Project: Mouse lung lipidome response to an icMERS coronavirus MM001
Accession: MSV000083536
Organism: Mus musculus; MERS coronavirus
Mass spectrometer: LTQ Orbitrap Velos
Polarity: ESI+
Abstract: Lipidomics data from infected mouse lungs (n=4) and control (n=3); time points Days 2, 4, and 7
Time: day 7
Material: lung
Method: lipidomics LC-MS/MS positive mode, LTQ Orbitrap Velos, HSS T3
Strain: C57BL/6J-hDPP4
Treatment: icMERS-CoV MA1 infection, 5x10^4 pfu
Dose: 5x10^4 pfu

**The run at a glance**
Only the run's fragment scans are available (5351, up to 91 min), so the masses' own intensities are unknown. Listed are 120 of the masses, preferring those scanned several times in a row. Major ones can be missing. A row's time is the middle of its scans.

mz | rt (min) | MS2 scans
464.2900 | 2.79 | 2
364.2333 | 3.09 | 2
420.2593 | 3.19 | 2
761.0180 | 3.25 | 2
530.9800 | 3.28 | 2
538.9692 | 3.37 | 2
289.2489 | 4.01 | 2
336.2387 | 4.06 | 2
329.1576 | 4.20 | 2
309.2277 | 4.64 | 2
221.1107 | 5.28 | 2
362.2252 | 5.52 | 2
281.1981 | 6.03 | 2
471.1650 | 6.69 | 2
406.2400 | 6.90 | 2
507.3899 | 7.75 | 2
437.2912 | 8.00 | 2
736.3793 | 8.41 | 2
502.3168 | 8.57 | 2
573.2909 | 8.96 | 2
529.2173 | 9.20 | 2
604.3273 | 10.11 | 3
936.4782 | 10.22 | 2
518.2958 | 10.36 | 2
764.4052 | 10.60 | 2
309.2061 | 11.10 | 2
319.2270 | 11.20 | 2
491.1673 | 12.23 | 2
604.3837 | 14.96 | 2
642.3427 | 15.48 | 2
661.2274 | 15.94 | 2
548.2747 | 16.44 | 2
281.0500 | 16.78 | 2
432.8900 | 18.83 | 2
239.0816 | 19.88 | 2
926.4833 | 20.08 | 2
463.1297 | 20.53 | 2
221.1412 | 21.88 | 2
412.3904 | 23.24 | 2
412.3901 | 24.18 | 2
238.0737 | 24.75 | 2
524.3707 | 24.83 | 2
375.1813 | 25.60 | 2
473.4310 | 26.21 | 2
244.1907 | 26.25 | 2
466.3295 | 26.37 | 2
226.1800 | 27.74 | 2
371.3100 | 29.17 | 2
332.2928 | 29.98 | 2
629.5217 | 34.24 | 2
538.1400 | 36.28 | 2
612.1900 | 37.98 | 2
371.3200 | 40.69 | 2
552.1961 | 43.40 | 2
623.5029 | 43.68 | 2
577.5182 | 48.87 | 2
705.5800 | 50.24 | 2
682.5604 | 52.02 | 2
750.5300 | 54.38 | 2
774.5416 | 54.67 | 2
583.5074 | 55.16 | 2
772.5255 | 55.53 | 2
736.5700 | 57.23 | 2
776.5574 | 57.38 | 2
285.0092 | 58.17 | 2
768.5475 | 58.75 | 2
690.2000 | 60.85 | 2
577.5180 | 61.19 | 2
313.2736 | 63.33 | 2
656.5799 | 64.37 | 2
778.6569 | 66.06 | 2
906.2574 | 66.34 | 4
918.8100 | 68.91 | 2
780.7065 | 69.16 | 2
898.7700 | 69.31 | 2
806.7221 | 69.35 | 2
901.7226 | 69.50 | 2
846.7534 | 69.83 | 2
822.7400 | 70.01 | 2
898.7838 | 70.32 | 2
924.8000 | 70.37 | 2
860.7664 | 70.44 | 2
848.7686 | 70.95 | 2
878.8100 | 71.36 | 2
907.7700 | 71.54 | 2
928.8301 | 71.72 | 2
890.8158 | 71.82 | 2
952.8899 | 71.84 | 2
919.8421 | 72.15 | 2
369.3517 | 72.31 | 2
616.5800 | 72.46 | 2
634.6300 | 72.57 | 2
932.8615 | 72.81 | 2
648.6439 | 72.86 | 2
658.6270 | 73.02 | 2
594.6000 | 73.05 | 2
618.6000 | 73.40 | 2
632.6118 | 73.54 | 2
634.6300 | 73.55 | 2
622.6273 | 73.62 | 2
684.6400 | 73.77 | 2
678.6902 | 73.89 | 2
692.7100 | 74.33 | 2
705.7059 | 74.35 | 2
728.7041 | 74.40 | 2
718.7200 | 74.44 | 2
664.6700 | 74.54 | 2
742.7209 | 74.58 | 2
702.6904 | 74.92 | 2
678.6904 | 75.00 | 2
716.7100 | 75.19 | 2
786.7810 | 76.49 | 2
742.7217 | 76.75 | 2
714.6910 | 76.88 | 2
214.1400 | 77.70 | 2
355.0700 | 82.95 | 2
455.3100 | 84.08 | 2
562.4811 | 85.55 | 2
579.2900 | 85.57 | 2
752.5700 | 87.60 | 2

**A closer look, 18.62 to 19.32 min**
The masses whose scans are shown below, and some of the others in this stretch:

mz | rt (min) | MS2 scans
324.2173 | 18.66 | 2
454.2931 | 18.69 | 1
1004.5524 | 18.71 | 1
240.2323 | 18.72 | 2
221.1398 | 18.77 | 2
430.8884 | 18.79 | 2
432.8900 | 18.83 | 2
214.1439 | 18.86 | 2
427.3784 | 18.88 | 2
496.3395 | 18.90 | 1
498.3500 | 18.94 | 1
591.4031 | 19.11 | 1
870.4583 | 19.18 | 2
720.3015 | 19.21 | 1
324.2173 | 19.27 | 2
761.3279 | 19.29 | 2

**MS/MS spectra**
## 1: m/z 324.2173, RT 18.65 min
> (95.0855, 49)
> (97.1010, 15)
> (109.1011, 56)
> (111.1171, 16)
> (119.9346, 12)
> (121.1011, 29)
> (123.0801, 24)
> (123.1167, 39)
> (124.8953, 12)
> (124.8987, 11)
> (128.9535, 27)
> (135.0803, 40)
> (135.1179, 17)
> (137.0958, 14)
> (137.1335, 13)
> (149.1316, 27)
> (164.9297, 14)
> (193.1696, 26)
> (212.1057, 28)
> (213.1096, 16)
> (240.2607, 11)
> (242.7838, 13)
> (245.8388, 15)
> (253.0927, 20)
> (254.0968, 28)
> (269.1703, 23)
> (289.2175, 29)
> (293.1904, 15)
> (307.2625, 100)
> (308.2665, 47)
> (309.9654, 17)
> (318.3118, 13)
Best ion formula, uncertain: C18H30NO4+.

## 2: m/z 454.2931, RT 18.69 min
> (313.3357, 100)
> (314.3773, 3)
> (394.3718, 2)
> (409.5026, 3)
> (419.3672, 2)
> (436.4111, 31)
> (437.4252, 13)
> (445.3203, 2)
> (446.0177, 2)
Best ion formula, uncertain: C21H45NO7P+. Likely class: Glycerophospholipids.

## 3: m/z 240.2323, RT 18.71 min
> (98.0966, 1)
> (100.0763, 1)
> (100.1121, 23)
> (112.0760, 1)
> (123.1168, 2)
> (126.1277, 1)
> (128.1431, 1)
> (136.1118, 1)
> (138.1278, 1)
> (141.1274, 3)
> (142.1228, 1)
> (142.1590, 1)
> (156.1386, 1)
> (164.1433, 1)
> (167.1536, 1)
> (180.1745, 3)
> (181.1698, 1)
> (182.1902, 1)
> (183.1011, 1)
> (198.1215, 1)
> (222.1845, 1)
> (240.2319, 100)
Likely formula C15H29NO ([M+H]+, ion C15H30NO+).
Peak assignments:
98.0966 C6H12N+ loss of C9H18O
100.1121 C6H14N+ loss of C9H16O
123.1168 C9H15+ loss of C6H15NO
141.1274 C9H17O+ loss of C6H13N
180.1745 C12H22N+ loss of C3H8O
240.2319 C15H30NO+ (precursor)

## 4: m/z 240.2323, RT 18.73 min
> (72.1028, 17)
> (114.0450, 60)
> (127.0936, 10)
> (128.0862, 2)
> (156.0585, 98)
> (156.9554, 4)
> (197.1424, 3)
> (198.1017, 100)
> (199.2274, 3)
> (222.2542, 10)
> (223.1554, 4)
Ion formula C15H30NO+; adduct and structure open. A better scan would help confirm this. Some main peaks are unassigned, so the spectrum may be mixed.

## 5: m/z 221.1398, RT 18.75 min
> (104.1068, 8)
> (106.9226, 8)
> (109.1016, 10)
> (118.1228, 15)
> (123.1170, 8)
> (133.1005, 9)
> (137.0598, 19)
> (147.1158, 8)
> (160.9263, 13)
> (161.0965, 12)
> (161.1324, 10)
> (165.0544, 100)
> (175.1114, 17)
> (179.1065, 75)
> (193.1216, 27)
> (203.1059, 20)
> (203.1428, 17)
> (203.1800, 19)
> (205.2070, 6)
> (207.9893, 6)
Fragments with one fitting formula: 161.1324 C12H17+, 118.1228 C6H16NO+, 104.1068 C5H14NO+.

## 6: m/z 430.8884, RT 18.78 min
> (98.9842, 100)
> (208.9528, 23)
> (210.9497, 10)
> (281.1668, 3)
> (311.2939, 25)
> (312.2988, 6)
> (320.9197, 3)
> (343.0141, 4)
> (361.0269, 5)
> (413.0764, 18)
Reads as inorganic or metal-containing ion.

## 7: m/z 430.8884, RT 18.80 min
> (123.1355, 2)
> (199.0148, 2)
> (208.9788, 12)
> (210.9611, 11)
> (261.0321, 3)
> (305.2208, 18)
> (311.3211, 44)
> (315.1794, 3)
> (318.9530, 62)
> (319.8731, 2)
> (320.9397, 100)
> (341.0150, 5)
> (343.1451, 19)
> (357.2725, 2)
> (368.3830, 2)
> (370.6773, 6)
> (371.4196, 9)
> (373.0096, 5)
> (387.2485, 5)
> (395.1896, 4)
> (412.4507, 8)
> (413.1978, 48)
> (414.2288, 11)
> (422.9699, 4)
Reads as inorganic or metal-containing ion. A better scan would help confirm this.

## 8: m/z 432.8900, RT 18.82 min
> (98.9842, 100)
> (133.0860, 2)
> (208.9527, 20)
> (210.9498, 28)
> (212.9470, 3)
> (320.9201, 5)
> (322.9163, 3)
Reads as inorganic or metal-containing ion.

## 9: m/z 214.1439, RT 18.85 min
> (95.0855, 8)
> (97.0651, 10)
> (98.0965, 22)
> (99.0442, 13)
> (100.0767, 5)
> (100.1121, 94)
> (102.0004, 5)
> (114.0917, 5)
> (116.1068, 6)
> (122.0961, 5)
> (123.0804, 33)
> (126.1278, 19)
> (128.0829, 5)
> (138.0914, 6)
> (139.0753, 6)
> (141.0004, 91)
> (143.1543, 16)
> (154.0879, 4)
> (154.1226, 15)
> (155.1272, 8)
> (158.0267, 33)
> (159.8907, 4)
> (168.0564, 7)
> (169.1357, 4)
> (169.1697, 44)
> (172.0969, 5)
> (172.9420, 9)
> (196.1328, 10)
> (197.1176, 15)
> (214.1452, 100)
Likely formula C11H19NO3 ([M+H]+, ion C11H20NO3+).
Peak assignments:
95.0855 C7H11+ loss of C4H9NO3
97.0651 C6H9O+ loss of C5H11NO2
98.0965 C6H12N+ loss of C5H8O3
99.0442 C5H7O2+ loss of C6H13NO
100.0767 C5H10NO+ loss of C6H10O2
100.1121 C6H14N+ loss of C5H6O3
114.0917 C6H12NO+ loss of C5H8O2
116.1068 C6H14NO+ loss of C5H6O2
122.0961 C8H12N+ loss of C3H8O3
123.0804 C8H11O+ loss of C3H9NO2
126.1278 C8H16N+ loss of C3H4O3
138.0914 C8H12NO+ loss of C3H8O2
139.0753 C8H11O2+ loss of C3H9NO
154.1226 C9H16NO+ loss of C2H4O2
172.0969 C8H14NO3+ loss of C3H6
196.1328 C11H18NO2+ loss of H2O
197.1176 C11H17O3+ loss of NH3
214.1452 C11H20NO3+ (precursor)

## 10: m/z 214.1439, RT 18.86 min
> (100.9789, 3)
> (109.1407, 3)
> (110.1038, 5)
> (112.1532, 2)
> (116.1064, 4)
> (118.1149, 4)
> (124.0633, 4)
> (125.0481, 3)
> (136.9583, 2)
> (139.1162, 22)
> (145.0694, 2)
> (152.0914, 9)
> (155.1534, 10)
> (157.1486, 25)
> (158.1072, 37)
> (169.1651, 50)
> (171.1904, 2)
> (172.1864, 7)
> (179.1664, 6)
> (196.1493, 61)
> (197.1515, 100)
Ion formula C11H20NO3+; adduct and structure open. A better scan would help confirm this. Some main peaks are unassigned, so the spectrum may be mixed.

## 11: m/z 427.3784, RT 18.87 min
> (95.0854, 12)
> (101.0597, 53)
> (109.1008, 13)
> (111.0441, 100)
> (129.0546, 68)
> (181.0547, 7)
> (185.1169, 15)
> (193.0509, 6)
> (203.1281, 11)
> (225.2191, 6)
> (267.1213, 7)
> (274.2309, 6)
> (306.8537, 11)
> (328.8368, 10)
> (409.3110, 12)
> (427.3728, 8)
Likely formula C26H50O4 ([M+H]+, ion C26H51O4+). Likely class: Fatty Acyls.
Chance of each structure for C26H50O4 [M+H]+:
bis(8-methylnonyl) hexanedioate, CC(C)CCCCCCCOC(=O)CCCCC(=O)OCCCCCCCC(C)C 0.21
didecyl hexanedioate, CCCCCCCCCCOC(=O)CCCCC(=O)OCCCCCCCCCC 0.08
bis(5-methyl-2-propan-2-ylhexyl) hexanedioate, CC(C)CCC(COC(=O)CCCCC(=O)OCC(CCC(C)C)C(C)C)C(C)C 0.03
none of these 0.68
Peak assignments:
95.0854 C7H11+
101.0597 C5H9O2+
109.1008 C8H13+
111.0441 C6H7O2+
129.0546 C6H9O3+
185.1169 C10H17O3+
203.1281 C10H19O4+

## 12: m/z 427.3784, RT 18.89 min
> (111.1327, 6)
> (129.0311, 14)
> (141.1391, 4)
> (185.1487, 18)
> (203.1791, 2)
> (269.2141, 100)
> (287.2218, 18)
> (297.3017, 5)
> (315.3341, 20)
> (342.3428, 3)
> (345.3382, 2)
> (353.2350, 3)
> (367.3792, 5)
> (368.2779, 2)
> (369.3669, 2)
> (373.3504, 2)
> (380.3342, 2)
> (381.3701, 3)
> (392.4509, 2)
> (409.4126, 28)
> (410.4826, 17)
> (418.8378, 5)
Best ion formula, uncertain: C26H51O4+. Some main peaks are unassigned, so the spectrum may be mixed.

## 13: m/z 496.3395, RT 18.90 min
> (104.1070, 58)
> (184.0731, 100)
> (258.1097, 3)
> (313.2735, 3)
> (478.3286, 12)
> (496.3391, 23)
lysophosphatidylcholine; LPC 16:0; C24H50NO7P; [M+H]+.
Peak assignments:
104.1070 C5H14NO+
184.0731 C5H15NO4P+
478.3286 C24H49NO6P+ loss of H2O
496.3391 C24H51NO7P+ (precursor)

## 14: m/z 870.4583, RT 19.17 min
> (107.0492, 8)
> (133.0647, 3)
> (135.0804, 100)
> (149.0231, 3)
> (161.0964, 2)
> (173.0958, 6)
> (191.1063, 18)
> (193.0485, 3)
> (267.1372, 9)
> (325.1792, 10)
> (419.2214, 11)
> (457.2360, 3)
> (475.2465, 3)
Likely formula C54H60O9 ([M+NH4]+, ion C54H64NO9+).
Chance of each structure for C54H60O9 [M+NH4]+:
CC(C)(c1ccc(O)cc1)c1ccc(OCC(O)COc2ccc(C(C)(C)c3ccc(OCC(O)COc4ccc(C(C)(C)c5ccc(OCC6CO6)cc5)cc4)cc3)cc2)cc1 (in silico) 0.20
CC1(C)c2ccc(cc2)OCC(O)COc2ccc(cc2)C(C)(C)c2ccc(cc2)OCC(O)COc2ccc(cc2)C(C)(C)c2ccc(cc2)OCC(O)COc2ccc1cc2 0.04
none of these 0.76
Peak assignments:
107.0492 C7H7O+
135.0804 C9H11O+
173.0958 C12H13O+
191.1063 C12H15O2+
267.1372 C18H19O2+
325.1792 C21H25O3+
419.2214 C27H31O4+

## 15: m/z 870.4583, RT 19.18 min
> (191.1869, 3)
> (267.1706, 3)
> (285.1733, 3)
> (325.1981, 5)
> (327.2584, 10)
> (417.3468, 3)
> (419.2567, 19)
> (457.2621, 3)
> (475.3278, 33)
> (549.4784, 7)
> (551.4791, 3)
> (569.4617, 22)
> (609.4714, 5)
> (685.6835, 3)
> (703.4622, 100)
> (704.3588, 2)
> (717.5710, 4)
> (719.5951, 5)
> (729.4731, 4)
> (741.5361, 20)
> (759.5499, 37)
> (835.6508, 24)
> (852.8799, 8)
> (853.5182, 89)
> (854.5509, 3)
Best ion formula, uncertain: C54H64NO9+. A better scan would help confirm this.

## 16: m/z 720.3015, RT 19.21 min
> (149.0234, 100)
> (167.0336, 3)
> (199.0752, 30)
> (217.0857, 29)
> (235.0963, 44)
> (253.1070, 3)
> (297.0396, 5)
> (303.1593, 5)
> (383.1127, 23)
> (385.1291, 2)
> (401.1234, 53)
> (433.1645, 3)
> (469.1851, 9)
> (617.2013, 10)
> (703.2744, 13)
Best ion formula, uncertain: C39H46NO12+.
Peak assignments:
149.0234 C8H5O3+
199.0752 C13H11O2+
217.0857 C13H13O3+
235.0963 C13H15O4+
297.0396 C16H9O6+
303.1593 C18H23O4+
383.1127 C21H19O7+
401.1234 C21H21O8+
469.1851 C26H29O8+
617.2013 C34H33O11+ loss of C5H13NO
703.2744 C39H43O12+ loss of NH3

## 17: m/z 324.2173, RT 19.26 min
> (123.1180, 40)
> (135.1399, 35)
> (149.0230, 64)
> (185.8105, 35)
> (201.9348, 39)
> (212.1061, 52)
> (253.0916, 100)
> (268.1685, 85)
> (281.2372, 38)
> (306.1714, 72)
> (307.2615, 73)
Best ion formula, uncertain: C18H30NO4+. A better scan would help confirm this.

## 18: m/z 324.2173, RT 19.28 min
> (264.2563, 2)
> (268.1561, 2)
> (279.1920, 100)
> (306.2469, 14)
Best ion formula, uncertain: C18H30NO4+. Some main peaks are unassigned, so the spectrum may be mixed.

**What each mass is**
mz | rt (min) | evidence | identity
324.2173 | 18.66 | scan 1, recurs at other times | tentatively C18H30NO4+ (perhaps background, or a peak's tail)
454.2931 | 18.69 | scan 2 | tentatively C21H45NO7P+
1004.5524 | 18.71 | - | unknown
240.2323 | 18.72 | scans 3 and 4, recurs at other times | probably C15H29NO [M+H]+ (perhaps background, or a peak's tail)
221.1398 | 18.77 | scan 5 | unknown
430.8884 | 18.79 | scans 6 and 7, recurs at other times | probably an inorganic or metal-containing ion (perhaps background, or a peak's tail)
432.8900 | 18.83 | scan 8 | probably an inorganic or metal-containing ion
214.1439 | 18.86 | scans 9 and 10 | probably C11H19NO3 [M+H]+
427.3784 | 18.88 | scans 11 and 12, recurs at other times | probably C26H50O4 [M+H]+ (perhaps background, or a peak's tail)
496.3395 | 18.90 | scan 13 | LPC 16:0, C24H50NO7P [M+H]+
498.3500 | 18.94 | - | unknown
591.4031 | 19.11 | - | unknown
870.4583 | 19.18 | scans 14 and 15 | probably C54H60O9 [M+NH4]+
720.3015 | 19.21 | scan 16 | tentatively C39H46NO12+
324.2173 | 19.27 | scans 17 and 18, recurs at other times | tentatively C18H30NO4+ (perhaps background, or a peak's tail)
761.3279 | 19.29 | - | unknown